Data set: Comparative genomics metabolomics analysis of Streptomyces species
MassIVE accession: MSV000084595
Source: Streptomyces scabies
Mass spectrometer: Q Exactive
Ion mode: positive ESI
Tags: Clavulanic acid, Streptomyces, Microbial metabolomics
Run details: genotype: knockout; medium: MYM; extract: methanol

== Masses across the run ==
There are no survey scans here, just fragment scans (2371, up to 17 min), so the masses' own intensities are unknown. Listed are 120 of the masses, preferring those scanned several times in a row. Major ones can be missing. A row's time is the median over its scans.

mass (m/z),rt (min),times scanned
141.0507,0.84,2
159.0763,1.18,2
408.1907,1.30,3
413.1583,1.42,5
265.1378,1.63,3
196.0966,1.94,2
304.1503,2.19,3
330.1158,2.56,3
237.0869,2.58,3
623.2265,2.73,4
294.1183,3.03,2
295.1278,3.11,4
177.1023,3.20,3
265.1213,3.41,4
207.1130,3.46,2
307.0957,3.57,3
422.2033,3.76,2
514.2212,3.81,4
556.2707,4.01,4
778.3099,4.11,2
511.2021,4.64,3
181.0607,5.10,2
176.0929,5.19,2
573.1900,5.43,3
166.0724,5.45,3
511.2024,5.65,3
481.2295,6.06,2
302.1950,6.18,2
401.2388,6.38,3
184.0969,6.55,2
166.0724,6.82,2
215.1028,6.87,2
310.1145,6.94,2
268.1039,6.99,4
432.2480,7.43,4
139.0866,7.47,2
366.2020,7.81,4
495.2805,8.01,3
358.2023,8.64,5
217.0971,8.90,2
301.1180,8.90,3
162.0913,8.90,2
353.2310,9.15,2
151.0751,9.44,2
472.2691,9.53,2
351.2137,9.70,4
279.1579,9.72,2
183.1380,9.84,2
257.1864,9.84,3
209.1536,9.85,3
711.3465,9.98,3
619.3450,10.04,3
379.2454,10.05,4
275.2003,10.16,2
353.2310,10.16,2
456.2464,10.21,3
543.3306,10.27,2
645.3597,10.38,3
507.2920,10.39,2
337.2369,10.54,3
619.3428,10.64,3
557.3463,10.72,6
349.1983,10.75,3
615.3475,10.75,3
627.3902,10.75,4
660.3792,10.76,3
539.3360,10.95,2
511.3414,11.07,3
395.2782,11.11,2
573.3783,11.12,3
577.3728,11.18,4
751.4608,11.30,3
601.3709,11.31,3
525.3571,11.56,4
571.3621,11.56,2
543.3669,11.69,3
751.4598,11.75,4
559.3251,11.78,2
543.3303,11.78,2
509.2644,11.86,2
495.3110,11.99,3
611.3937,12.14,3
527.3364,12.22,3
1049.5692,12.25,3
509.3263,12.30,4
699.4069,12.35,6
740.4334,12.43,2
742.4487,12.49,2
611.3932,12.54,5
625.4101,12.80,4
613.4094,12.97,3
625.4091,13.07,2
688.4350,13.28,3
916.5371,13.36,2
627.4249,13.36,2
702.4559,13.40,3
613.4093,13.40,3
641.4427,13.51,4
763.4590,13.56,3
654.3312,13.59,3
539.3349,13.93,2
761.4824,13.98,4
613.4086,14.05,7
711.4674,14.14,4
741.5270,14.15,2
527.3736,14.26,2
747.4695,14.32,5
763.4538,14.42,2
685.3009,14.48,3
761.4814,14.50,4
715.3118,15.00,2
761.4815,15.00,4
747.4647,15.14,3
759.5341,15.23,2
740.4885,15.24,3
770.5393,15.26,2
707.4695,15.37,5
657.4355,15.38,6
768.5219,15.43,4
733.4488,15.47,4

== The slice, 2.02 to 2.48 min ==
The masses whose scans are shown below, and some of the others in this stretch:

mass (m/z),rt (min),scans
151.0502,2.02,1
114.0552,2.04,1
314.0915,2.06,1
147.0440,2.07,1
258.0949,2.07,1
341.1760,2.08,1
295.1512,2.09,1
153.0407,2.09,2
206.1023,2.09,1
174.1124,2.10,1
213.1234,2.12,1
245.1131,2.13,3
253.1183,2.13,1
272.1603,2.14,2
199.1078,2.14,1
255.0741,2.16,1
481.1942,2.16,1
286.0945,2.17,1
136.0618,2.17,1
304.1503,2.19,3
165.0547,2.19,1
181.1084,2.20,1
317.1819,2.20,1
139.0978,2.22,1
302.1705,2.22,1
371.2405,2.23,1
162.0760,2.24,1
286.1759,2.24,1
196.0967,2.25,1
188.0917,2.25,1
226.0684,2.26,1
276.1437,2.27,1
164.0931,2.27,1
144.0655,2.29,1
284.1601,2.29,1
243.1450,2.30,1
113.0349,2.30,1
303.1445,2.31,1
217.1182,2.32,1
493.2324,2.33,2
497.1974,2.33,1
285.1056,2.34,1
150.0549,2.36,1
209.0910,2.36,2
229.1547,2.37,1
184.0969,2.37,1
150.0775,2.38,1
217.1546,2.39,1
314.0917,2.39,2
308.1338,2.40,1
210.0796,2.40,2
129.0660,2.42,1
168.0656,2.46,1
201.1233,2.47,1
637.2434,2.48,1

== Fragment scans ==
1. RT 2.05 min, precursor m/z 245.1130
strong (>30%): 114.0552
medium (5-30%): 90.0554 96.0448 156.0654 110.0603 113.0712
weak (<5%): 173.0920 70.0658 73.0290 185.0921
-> The ion is C10H17N2O5+. Estimated probability 0.99. Likely class: Carboxylic acids and derivatives.
Peak assignments:
90.0554 = C3H8NO2+
96.0448 = C5H6NO+
110.0603 = C6H8NO+
113.0712 = C5H9N2O+
114.0552 = C5H8NO2+
156.0654 = C7H10NO3+ (loss of C3H7NO2)
173.0920 = C7H13N2O3+ (loss of C3H4O2)

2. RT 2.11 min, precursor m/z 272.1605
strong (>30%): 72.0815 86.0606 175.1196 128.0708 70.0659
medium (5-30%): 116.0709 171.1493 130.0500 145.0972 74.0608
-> Ion formula probably C12H22N3O4+. Estimated probability 0.63.
Peak assignments:
70.0659 = C4H8N+
72.0815 = C4H10N+
74.0608 = C3H8NO+
86.0606 = C4H8NO+
116.0709 = C5H10NO2+
128.0708 = C6H10NO2+
130.0500 = C5H8NO3+
145.0972 = C6H13N2O2+
171.1493 = C9H19N2O+

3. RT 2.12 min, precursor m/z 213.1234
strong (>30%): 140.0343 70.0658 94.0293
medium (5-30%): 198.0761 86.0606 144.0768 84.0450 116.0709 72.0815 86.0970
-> Ion C10H17N2O3+, likely [M+H]+ of C10H16N2O3; structure open. Estimated probability 0.90.
Chance of each structure for C10H16N2O3 [M+H]+:
Pro-Pro, O=C(O)C1CCCN1C(=O)C1CCCN1, p=0.22
something else, p=0.78
Peak assignments:
70.0658 = C4H8N+
72.0815 = C4H10N+
84.0450 = C4H6NO+
86.0606 = C4H8NO+
86.0970 = C5H12N+
94.0293 = C5H4NO+
116.0709 = C5H10NO2+ (loss of C5H7NO)
140.0343 = C6H6NO3+ (loss of C4H11N)

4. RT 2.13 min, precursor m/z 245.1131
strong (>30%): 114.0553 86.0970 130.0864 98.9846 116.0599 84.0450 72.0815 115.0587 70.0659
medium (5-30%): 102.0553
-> Ion formula probably C10H17N2O5+. Estimated probability 0.63. Likely class: Carboxylic acids and derivatives.
Chance of each structure for C10H16N2O5 [M+H]+:
Glu-Pro, NC(CCC(=O)O)C(=O)N1CCCC1C(=O)O, p=0.09
gamma-Glutamylproline, NC(CCC(=O)N1CCCC1C(=O)O)C(=O)O, p=0.05
something else, p=0.86
Peak assignments:
70.0659 = C4H8N+
72.0815 = C4H10N+
84.0450 = C4H6NO+
86.0970 = C5H12N+
102.0553 = C4H8NO2+
114.0553 = C5H8NO2+
130.0864 = C6H12NO2+

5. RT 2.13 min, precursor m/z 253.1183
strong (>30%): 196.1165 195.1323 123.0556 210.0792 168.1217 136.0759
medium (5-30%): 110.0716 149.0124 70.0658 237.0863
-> Ion formula probably C12H17N2O4+. Some main peaks are unassigned, so the spectrum may be mixed.

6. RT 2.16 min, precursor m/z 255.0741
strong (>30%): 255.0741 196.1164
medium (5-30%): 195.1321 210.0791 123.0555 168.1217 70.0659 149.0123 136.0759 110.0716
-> Small ions: 136.0759 C8H10NO+, 123.0555 C6H7N2O+, 110.0716 C5H8N3+. Formula: undetermined. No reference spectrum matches.

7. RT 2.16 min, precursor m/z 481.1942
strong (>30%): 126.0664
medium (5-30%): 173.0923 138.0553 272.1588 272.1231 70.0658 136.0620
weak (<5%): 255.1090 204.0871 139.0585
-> Small ions: 173.0923 C7H13N2O3+, 138.0553 C7H8NO2+, 136.0620 C5H6N5+, 126.0664 C5H8N3O+, 70.0658 C4H8N+. Formula: undetermined. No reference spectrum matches.

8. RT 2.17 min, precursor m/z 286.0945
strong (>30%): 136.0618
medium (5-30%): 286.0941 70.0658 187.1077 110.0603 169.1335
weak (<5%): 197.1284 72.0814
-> Small ions: 169.1335 C9H17N2O+, 136.0618 C5H6N5+, 110.0603 C6H8NO+, 70.0658 C4H8N+. Formula: undetermined. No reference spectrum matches.

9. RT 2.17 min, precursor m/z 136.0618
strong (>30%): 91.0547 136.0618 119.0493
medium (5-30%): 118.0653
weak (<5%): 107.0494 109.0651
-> The ion is C5H6N5+. Some main peaks are unassigned, so the spectrum may be mixed.

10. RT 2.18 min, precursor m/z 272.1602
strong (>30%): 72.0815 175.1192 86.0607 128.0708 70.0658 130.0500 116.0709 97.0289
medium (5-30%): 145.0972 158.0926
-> Ion formula probably C12H22N3O4+. Estimated probability 0.63.
Peak assignments:
70.0658 = C4H8N+
72.0815 = C4H10N+
86.0607 = C4H8NO+
97.0289 = C5H5O2+
116.0709 = C5H10NO2+
128.0708 = C6H10NO2+
130.0500 = C5H8NO3+
145.0972 = C6H13N2O2+
158.0926 = C6H12N3O2+

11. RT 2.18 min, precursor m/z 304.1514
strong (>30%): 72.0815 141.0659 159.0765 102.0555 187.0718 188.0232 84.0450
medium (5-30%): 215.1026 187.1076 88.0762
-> Ion C12H22N3O6+, likely [M+H]+ of C12H21N3O6; structure open. Estimated probability 0.94.
Peak assignments:
72.0815 = C4H10N+
84.0450 = C4H6NO+
88.0762 = C4H10NO+
102.0555 = C4H8NO2+
141.0659 = C6H9N2O2+
159.0765 = C6H11N2O3+
187.0718 = C7H11N2O4+
187.1076 = C8H15N2O3+
215.1026 = C9H15N2O4+ (loss of C3H7NO2)

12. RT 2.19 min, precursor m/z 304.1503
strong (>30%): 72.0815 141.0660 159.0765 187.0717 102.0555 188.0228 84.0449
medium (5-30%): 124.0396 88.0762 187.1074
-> Ion C12H22N3O6+, likely [M+H]+ of C12H21N3O6; structure open. Estimated probability 0.94.
Peak assignments:
72.0815 = C4H10N+
84.0449 = C4H6NO+
88.0762 = C4H10NO+
102.0555 = C4H8NO2+
124.0396 = C6H6NO2+
141.0660 = C6H9N2O2+
159.0765 = C6H11N2O3+
187.0717 = C7H11N2O4+
187.1074 = C8H15N2O3+

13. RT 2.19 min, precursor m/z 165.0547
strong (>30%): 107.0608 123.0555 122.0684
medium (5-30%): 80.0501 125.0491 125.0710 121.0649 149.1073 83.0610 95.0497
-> Ion formula probably C9H9O3+. Some main peaks are unassigned, so the spectrum may be mixed.

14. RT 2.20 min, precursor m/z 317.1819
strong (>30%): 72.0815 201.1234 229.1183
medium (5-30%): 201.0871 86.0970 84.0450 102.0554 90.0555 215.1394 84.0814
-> Ion formula probably C13H25N4O5+. A better scan would help confirm this. Estimated probability 0.74.
Chance of each structure for C13H24N4O5 [M+H]+:
Leu-Gly-Gln, CC(C)CC(N)C(=O)NCC(=O)NC(CCC(N)=O)C(=O)O, p=0.09
Ile-Gly-Gln, CCC(C)C(N)C(=O)NCC(=O)NC(CCC(N)=O)C(=O)O, p=0.06
Leu-Gln-Gly, CC(C)CC(N)C(=O)NC(CCC(N)=O)C(=O)NCC(=O)O, p=0.03
something else, p=0.82
Peak assignments:
72.0815 = C4H10N+
84.0450 = C4H6NO+
84.0814 = C5H10N+
86.0970 = C5H12N+
90.0555 = C3H8NO2+
102.0554 = C4H8NO2+
201.0871 = C8H13N2O4+
201.1234 = C9H17N2O3+
215.1394 = C10H19N2O3+
229.1183 = C10H17N2O4+ (loss of C3H8N2O)

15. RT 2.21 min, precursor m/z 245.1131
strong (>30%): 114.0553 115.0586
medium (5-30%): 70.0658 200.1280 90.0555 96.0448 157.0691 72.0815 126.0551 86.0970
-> Ion formula probably C10H17N2O5+. Another ion of the same compound would help confirm this. Estimated probability 0.70.
Peak assignments:
70.0658 = C4H8N+
72.0815 = C4H10N+
86.0970 = C5H12N+
90.0555 = C3H8NO2+
96.0448 = C5H6NO+
114.0553 = C5H8NO2+
126.0551 = C6H8NO2+

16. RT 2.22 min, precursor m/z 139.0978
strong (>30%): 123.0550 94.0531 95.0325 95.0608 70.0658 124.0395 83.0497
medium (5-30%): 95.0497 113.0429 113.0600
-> The ion is C6H11N4+. A better scan would help confirm this. Some main peaks are unassigned, so the spectrum may be mixed.

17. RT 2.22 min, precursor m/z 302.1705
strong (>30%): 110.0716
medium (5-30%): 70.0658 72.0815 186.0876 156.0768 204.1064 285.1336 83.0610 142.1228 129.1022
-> Ion formula probably C13H24N3O5+. Estimated probability 0.60. Likely class: Carboxylic acids and derivatives.
Chance of each structure for C13H23N3O5 [M+H]+:
COCCOCCOCCOC(=O)C(N)Cc1cnc[nH]1, p=0.29
something else, p=0.71
Peak assignments:
70.0658 = C4H8N+
72.0815 = C4H10N+
83.0610 = C4H7N2+
110.0716 = C5H8N3+
129.1022 = C6H13N2O+
142.1228 = C8H16NO+
156.0768 = C6H10N3O2+
186.0876 = C7H12N3O3+

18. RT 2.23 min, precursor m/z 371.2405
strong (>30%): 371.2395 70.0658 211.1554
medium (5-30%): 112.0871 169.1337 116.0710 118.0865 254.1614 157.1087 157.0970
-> Ion C16H31N6O4+, likely [M+H]+ of C16H30N6O4; structure open. Estimated probability 0.99. Likely class: Carboxylic acids and derivatives.
Chance of each structure for C16H30N6O4 [M+H]+:
Arg-Val-Pro, CC(C)C(NC(=O)C(N)CCCN=C(N)N)C(=O)N1CCCC1C(=O)O, p=0.56
something else, p=0.44
Peak assignments:
70.0658 = C4H8N+
112.0871 = C5H10N3+
116.0710 = C5H10NO2+
118.0865 = C5H12NO2+
157.0970 = C7H13N2O2+
157.1087 = C6H13N4O+
169.1337 = C9H17N2O+
211.1554 = C10H19N4O+
254.1614 = C11H20N5O2+
371.2395 = C16H31N6O4+ precursor

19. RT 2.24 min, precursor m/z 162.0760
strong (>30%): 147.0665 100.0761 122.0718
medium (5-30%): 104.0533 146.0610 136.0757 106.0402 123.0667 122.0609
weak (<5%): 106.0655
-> Ion C6H12NO4+, likely [M+H]+ of C6H11NO4; structure open.

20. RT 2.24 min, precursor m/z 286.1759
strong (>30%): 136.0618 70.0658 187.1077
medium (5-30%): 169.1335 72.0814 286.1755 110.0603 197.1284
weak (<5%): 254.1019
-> Ion C13H24N3O4+, likely [M+H]+ of C13H23N3O4; structure open. Estimated probability 0.97.
Chance of each structure for C13H23N3O4 [M+H]+:
Val-Pro-Ala, CC(NC(=O)C1CCCN1C(=O)C(N)C(C)C)C(=O)O, p=0.46
something else, p=0.54
Peak assignments:
70.0658 = C4H8N+
72.0814 = C4H10N+
110.0603 = C6H8NO+
169.1335 = C9H17N2O+
187.1077 = C8H15N2O3+ (loss of C5H9NO)
197.1284 = C10H17N2O2+ (loss of C3H7NO2)
286.1755 = C13H24N3O4+ precursor

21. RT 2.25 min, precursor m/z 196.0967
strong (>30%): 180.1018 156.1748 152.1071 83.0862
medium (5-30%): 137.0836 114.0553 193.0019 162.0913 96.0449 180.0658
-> Ion C10H14NO3+, likely [M+H]+ of C10H13NO3; structure open. Estimated probability 0.84.
Chance of each structure for C10H13NO3 [M+H]+:
fenacetinol, CCOc1ccc(NC(=O)CO)cc1, p=0.06
Formoxazine, CC(C)C1Cn2ccc(O)c2C(=O)O1, p=0.04
something else, p=0.90
Peak assignments:
83.0862 = C6H11+
96.0449 = C5H6NO+
114.0553 = C5H8NO2+ (loss of C5H6O)
137.0836 = C8H11NO+•
152.1071 = C9H14NO+ (loss of CO2)
180.0658 = C9H10NO3+ (loss of CH4)

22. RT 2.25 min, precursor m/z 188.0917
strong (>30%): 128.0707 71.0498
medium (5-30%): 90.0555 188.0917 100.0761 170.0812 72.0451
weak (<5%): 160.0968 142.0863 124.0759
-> Ion C8H14NO4+, likely [M+H]+ of C8H13NO4; structure open. Estimated probability 0.75.
Peak assignments:
71.0498 = C4H7O+
72.0451 = C3H6NO+
90.0555 = C3H8NO2+ (loss of C5H6O2)
100.0761 = C5H10NO+ (loss of C3H4O3)
128.0707 = C6H10NO2+ (loss of C2H4O2)
160.0968 = C7H14NO3+ (loss of CO)
170.0812 = C8H12NO3+ (loss of H2O)
188.0917 = C8H14NO4+ precursor

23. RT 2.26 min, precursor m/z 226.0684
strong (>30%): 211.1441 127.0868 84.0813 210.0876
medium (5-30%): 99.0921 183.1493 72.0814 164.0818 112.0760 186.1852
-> Ion formula probably C8H13NNaO5+. Another ion of the same compound would help confirm this. Some main peaks are unassigned, so the spectrum may be mixed.

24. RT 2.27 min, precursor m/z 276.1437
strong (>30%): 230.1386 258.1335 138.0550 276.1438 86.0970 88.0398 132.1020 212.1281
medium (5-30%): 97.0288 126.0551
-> The ion is C12H22NO6+. Estimated probability 1.00.
Peak assignments:
86.0970 = C5H12N+
88.0398 = C3H6NO2+
97.0288 = C5H5O2+
126.0551 = C6H8NO2+
132.1020 = C6H14NO2+
138.0550 = C7H8NO2+
212.1281 = C11H18NO3+ (loss of CH2O2 + H2O)
230.1386 = C11H20NO4+ (loss of CH2O2)
258.1335 = C12H20NO5+ (loss of H2O)
276.1438 = C12H22NO6+ precursor

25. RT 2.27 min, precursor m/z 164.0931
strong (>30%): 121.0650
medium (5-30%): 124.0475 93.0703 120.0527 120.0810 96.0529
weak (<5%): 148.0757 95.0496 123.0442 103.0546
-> The ion is C7H10N5+. A better scan would help confirm this. Some main peaks are unassigned, so the spectrum may be mixed.

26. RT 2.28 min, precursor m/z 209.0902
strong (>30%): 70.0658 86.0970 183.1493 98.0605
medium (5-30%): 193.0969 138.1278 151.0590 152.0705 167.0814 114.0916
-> Ion formula probably C8H14N2NaO3+. Another ion of the same compound would help confirm this. Estimated probability 0.84.
Peak assignments:
70.0658 = C4H8N+
86.0970 = C5H12N+
98.0605 = C5H8NO+
114.0916 = C6H12NO+ (loss of C2H2NNaO2)
152.0705 = C8H10NO2+
167.0814 = C8H11N2O2+

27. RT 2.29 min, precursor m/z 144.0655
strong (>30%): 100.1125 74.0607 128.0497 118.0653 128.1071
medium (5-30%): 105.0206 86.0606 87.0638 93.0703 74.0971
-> The ion is C6H10NO3+. Some main peaks are unassigned, so the spectrum may be mixed.

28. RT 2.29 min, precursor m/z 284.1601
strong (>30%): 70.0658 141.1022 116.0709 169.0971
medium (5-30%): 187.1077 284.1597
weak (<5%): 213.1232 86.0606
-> [M+H]+ of C13H21N3O4; probably Pro-Ala-Pro, CC(NC(=O)C1CCCN1)C(=O)N1CCCC1C(=O)O or a near isomer. Estimated probability 0.73.
Peak assignments:
70.0658 = C4H8N+
116.0709 = C5H10NO2+
141.1022 = C7H13N2O+
169.0971 = C8H13N2O2+
187.1077 = C8H15N2O3+ (loss of C5H7NO)
213.1232 = C10H17N2O3+ (loss of C3H5NO)
284.1597 = C13H22N3O4+ precursor

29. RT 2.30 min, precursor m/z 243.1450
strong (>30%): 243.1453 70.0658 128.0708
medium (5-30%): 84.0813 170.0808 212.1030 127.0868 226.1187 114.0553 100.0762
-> Ion formula probably C10H19N4O3+. Estimated probability 0.79.
Peak assignments:
70.0658 = C4H8N+
84.0813 = C5H10N+
100.0762 = C5H10NO+
114.0553 = C5H8NO2+
127.0868 = C6H11N2O+
128.0708 = C6H10NO2+
170.0808 = C8H12NO3+ (loss of C2H7N3)
212.1030 = C9H14N3O3+ (loss of CH5N)
226.1187 = C10H16N3O3+ (loss of NH3)
243.1453 = C10H19N4O3+ precursor

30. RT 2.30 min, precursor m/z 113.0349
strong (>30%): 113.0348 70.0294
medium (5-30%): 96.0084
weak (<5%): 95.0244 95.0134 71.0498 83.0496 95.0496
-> Ion C4H5N2O2+, likely [M+H]+ of C4H4N2O2; structure open. Estimated probability 1.00. Likely class: Diazines.
Chance of each structure for C4H4N2O2 [M+H]+:
Uracil, O=c1cc[nH]c(=O)[nH]1, p=0.17
4-iminooxazin-3-one, N=c1cco[nH]c1=O, p=0.05
something else, p=0.78
Peak assignments:
70.0294 = C3H4NO+ (loss of HNCO)
95.0244 = C4H3N2O+ (loss of H2O)
96.0084 = C4H2NO2+ (loss of NH3)
113.0348 = C4H5N2O2+ precursor

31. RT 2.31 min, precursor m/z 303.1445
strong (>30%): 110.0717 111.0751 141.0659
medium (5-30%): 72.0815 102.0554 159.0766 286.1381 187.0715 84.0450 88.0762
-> Small ions: 159.0766 C6H11N2O3+, 141.0659 C6H9N2O2+, 110.0717 C5H8N3+, 102.0554 C4H8NO2+, 88.0762 C4H10NO+, 84.0450 C4H6NO+. Formula: undetermined. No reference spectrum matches.

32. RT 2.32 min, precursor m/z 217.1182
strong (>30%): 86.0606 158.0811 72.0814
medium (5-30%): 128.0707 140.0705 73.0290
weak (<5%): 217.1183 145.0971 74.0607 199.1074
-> Ion C9H17N2O4+, likely [M+H]+ of C9H16N2O4; structure open. Estimated probability 0.87. Likely class: Carboxylic acids and derivatives.
Chance of each structure for C9H16N2O4 [M+H]+:
CC(=O)NCCCC(=O)NC(C)C(=O)O (in silico), p=0.16
something else, p=0.84
Peak assignments:
72.0814 = C4H10N+
73.0290 = C3H5O2+
86.0606 = C4H8NO+
128.0707 = C6H10NO2+ (loss of C3H7NO2)
140.0705 = C7H10NO2+ (loss of C2H7NO2)
158.0811 = C7H12NO3+ (loss of C2H5NO)
217.1183 = C9H17N2O4+ precursor

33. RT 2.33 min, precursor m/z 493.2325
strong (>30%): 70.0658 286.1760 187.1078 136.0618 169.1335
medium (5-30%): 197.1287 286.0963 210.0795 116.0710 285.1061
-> Small ions: 169.1335 C9H17N2O+, 136.0618 C5H6N5+, 116.0710 C5H10NO2+, 70.0658 C4H8N+. Formula: undetermined. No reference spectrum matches.

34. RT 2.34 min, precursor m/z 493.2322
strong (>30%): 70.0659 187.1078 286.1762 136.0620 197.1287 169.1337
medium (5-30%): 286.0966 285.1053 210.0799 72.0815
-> Small ions: 169.1337 C9H17N2O+, 136.0620 C5H6N5+, 72.0815 C4H10N+. Formula: undetermined. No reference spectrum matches.

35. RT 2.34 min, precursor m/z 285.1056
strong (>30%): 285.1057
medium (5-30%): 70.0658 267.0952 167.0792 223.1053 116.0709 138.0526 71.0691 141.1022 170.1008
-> Ion C10H18N2NaO6+, likely [M+Na]+ of C10H18N2O6; structure open. Estimated probability 0.84.
Peak assignments:
70.0658 = C4H8N+
116.0709 = C5H10NO2+
138.0526 = C5H9NNaO2+
141.1022 = C7H13N2O+
167.0792 = C6H12N2NaO2+
223.1053 = C9H16N2NaO3+ (loss of CH2O3)
267.0952 = C10H16N2NaO5+ (loss of H2O)
285.1057 = C10H18N2NaO6+ precursor

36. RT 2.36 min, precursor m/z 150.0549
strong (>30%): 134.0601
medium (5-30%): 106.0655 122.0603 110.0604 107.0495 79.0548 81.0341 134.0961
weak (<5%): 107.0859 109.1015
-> The ion is C8H8NO2+.

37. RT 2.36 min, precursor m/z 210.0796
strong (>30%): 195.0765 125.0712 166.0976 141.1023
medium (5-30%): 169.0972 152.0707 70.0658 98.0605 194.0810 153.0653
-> Ion formula probably C7H16NO4S+. Another ion of the same compound would help confirm this. Some main peaks are unassigned, so the spectrum may be mixed.

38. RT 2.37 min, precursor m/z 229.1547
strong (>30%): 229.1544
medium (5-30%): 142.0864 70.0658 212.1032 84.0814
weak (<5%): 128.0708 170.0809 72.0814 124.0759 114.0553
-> The ion is C11H21N2O3+. May be an in-source fragment. Estimated probability 1.00.
Peak assignments:
70.0658 = C4H8N+
72.0814 = C4H10N+
84.0814 = C5H10N+
114.0553 = C5H8NO2+
124.0759 = C7H10NO+
128.0708 = C6H10NO2+
142.0864 = C7H12NO2+ (loss of C4H9NO)
170.0809 = C8H12NO3+ (loss of C3H9N)
229.1544 = C11H21N2O3+ precursor

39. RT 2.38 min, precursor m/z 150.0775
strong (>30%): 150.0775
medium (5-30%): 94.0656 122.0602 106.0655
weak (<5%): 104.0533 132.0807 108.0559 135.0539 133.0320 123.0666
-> Ion C6H8N5+, likely [M+H]+ of C6H7N5; structure open.

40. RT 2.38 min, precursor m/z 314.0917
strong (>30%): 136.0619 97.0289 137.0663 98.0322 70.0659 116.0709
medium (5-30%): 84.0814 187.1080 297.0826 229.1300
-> Tentatively 5'-Deoxy-5'-(methylsulfinyl)adenosine, C[S+]([O-])CC1OC(n2cnc3c(N)ncnc32)C(O)C1O or a related isomer (C11H15N5O4S, [M+H]+). Estimated probability 0.69. Likely class: 5'-deoxyribonucleosides.
Chance of each structure for C11H15N5O4S [M+H]+:
5'-Deoxy-5'-(methylsulfinyl)adenosine, C[S+]([O-])CC1OC(n2cnc3c(N)ncnc32)C(O)C1O, p=0.34
something else, p=0.66
Peak assignments:
70.0659 = C4H8N+
84.0814 = C5H10N+
97.0289 = C5H5O2+
116.0709 = C5H10NO2+
136.0619 = C5H6N5+
187.1080 = C8H15N2O3+

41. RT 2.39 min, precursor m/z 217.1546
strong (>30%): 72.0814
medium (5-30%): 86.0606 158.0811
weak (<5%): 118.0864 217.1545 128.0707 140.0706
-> Ion C10H21N2O3+, likely [M+H]+ of C10H20N2O3; structure open. Estimated probability 0.97. Likely class: Carboxylic acids and derivatives.
Peak assignments:
72.0814 = C4H10N+
86.0606 = C4H8NO+
158.0811 = C7H12NO3+ (loss of C3H9N)
217.1545 = C10H21N2O3+ precursor

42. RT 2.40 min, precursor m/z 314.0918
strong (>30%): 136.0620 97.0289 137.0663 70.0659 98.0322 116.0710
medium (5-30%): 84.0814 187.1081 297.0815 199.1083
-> Tentatively 5'-Deoxy-5'-(methylsulfinyl)adenosine, C[S+]([O-])CC1OC(n2cnc3c(N)ncnc32)C(O)C1O or a related isomer (C11H15N5O4S, [M+H]+). Estimated probability 0.68.
Chance of each structure for C11H15N5O4S [M+H]+:
5'-Deoxy-5'-(methylsulfinyl)adenosine, C[S+]([O-])CC1OC(n2cnc3c(N)ncnc32)C(O)C1O, p=0.34
something else, p=0.66
Peak assignments:
70.0659 = C4H8N+
84.0814 = C5H10N+
97.0289 = C5H5O2+
116.0710 = C5H10NO2+
136.0620 = C5H6N5+
187.1081 = C8H15N2O3+
199.1083 = C9H15N2O3+

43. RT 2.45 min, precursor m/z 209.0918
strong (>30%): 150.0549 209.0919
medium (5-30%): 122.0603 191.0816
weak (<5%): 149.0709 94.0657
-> Ion C10H13N2O3+, likely [M+H]+ of C10H12N2O3; structure open. Estimated probability 0.74.
Peak assignments:
122.0603 = C7H8NO+ (loss of C3H5NO2)
150.0549 = C8H8NO2+ (loss of C2H5NO)
191.0816 = C10H11N2O2+ (loss of H2O)
209.0919 = C10H13N2O3+ precursor

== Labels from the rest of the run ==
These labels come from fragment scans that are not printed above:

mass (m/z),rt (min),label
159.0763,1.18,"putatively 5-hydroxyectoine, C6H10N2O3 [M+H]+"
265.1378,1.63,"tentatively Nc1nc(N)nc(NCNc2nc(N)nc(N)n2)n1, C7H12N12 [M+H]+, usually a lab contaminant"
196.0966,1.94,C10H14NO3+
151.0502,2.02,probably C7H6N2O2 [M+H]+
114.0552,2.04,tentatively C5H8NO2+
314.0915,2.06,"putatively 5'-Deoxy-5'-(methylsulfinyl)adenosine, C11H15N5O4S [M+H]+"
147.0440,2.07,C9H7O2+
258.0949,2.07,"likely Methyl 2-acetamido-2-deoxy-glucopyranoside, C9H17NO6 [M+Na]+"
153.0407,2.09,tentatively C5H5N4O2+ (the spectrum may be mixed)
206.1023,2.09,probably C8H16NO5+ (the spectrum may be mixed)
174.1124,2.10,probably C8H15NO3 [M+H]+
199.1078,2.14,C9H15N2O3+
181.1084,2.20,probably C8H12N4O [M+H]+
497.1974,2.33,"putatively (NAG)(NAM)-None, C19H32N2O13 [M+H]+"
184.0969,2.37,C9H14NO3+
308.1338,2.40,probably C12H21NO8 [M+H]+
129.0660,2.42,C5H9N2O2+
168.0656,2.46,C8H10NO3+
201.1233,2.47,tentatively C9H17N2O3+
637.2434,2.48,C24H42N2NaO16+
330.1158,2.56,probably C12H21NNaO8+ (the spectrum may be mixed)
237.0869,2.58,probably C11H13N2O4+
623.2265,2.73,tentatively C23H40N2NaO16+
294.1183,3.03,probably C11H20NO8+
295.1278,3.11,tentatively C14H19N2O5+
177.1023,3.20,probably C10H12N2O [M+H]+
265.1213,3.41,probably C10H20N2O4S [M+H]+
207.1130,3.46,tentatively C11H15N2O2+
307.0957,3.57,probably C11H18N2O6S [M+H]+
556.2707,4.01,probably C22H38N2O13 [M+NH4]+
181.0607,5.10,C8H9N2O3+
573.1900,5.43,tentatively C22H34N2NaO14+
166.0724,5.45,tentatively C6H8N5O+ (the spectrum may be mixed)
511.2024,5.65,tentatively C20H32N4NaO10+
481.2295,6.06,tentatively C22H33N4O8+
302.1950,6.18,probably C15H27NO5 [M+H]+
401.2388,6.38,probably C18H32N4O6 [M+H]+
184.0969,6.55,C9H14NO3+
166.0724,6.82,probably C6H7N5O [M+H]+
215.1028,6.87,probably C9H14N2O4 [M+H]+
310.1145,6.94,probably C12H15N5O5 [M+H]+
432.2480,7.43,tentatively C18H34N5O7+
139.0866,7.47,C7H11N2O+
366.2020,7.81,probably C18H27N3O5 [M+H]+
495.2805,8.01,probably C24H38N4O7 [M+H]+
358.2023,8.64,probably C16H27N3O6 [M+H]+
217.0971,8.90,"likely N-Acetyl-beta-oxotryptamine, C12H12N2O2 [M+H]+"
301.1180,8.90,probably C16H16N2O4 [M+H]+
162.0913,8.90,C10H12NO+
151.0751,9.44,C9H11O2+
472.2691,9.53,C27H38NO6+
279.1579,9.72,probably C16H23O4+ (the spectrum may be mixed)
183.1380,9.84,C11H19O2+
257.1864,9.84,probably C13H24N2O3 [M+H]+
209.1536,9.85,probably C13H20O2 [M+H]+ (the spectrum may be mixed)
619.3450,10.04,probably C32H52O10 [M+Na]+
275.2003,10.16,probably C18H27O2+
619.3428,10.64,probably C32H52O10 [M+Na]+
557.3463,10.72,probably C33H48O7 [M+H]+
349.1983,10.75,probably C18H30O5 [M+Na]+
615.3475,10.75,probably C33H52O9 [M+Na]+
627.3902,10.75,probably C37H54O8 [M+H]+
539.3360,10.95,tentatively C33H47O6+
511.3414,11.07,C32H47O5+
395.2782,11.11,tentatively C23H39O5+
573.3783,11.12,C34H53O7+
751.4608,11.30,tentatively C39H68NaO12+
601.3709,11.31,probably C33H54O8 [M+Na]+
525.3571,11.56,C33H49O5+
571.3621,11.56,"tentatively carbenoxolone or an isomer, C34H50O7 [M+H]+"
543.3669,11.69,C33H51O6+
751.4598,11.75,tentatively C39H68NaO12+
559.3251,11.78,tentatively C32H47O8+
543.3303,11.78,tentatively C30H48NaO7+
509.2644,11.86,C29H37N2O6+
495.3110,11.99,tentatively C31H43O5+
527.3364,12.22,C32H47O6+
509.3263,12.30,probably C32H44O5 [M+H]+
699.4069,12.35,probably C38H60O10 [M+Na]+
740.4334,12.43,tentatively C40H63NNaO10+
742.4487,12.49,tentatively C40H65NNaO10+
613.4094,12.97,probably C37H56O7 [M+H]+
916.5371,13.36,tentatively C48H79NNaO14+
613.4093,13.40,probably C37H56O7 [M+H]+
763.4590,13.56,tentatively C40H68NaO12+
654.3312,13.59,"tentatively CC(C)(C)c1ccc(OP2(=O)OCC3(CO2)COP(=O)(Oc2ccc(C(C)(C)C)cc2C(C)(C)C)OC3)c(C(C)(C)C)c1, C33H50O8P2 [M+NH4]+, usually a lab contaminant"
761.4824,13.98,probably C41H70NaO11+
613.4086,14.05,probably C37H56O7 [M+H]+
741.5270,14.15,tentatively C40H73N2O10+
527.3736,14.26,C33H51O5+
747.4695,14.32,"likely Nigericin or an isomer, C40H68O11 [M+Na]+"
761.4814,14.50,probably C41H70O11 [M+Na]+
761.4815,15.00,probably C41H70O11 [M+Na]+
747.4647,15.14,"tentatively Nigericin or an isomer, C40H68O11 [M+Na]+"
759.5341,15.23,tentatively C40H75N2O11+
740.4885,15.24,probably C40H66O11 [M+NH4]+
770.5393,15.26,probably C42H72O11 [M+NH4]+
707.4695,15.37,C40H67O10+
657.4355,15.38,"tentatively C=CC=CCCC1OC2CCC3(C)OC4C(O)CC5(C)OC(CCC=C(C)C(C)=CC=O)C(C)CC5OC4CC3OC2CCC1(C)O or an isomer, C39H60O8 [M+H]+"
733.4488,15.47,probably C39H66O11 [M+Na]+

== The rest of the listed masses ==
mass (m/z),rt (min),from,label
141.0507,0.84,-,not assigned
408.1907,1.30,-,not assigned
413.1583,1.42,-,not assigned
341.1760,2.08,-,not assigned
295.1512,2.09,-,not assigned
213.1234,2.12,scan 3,probably C10H16N2O3 [M+H]+
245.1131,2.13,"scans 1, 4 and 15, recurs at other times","C10H17N2O5+ (perhaps background, or a peak's tail)"
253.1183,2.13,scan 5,tentatively C12H17N2O4+ (the spectrum may be mixed)
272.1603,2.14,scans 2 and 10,tentatively C12H22N3O4+
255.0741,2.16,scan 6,not assigned
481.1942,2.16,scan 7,not assigned
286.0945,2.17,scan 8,not assigned
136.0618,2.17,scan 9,probably C5H6N5+ (the spectrum may be mixed)
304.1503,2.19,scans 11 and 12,probably C12H21N3O6 [M+H]+
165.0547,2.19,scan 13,tentatively C9H9O3+ (the spectrum may be mixed)
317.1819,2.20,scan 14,tentatively C13H25N4O5+
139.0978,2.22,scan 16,probably C6H11N4+ (the spectrum may be mixed)
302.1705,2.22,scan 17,tentatively C13H24N3O5+
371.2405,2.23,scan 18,probably C16H30N6O4 [M+H]+
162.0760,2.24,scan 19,probably C6H11NO4 [M+H]+
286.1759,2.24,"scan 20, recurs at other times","probably C13H23N3O4 [M+H]+ (perhaps background, or a peak's tail)"
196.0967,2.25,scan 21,probably C10H13NO3 [M+H]+
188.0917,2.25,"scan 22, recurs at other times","probably C8H13NO4 [M+H]+ (perhaps background, or a peak's tail)"
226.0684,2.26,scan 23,tentatively C8H13NNaO5+ (the spectrum may be mixed)
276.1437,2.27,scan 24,C12H22NO6+
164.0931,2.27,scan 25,probably C7H10N5+ (the spectrum may be mixed)
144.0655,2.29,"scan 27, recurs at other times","probably C6H10NO3+ (the spectrum may be mixed) (perhaps background, or a peak's tail)"
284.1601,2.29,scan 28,"likely Pro-Ala-Pro or an isomer, C13H21N3O4 [M+H]+"
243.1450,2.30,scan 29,tentatively C10H19N4O3+
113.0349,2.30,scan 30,probably C4H4N2O2 [M+H]+
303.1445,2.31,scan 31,not assigned
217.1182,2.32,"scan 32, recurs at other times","probably C9H16N2O4 [M+H]+ (perhaps background, or a peak's tail)"
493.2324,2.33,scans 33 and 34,not assigned
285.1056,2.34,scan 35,probably C10H18N2O6 [M+Na]+
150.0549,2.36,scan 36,probably C8H8NO2+
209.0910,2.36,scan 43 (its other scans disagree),probably C10H12N2O3 [M+H]+
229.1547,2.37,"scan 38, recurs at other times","C11H21N2O3+ (perhaps background, or a peak's tail)"
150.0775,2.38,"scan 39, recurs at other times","probably C6H7N5 [M+H]+ (perhaps background, or a peak's tail)"
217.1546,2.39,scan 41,probably C10H20N2O3 [M+H]+
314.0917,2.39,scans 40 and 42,"tentatively 5'-Deoxy-5'-(methylsulfinyl)adenosine or an isomer, C11H15N5O4S [M+H]+"
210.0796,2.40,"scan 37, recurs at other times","tentatively C7H16NO4S+ (the spectrum may be mixed) (perhaps background, or a peak's tail)"
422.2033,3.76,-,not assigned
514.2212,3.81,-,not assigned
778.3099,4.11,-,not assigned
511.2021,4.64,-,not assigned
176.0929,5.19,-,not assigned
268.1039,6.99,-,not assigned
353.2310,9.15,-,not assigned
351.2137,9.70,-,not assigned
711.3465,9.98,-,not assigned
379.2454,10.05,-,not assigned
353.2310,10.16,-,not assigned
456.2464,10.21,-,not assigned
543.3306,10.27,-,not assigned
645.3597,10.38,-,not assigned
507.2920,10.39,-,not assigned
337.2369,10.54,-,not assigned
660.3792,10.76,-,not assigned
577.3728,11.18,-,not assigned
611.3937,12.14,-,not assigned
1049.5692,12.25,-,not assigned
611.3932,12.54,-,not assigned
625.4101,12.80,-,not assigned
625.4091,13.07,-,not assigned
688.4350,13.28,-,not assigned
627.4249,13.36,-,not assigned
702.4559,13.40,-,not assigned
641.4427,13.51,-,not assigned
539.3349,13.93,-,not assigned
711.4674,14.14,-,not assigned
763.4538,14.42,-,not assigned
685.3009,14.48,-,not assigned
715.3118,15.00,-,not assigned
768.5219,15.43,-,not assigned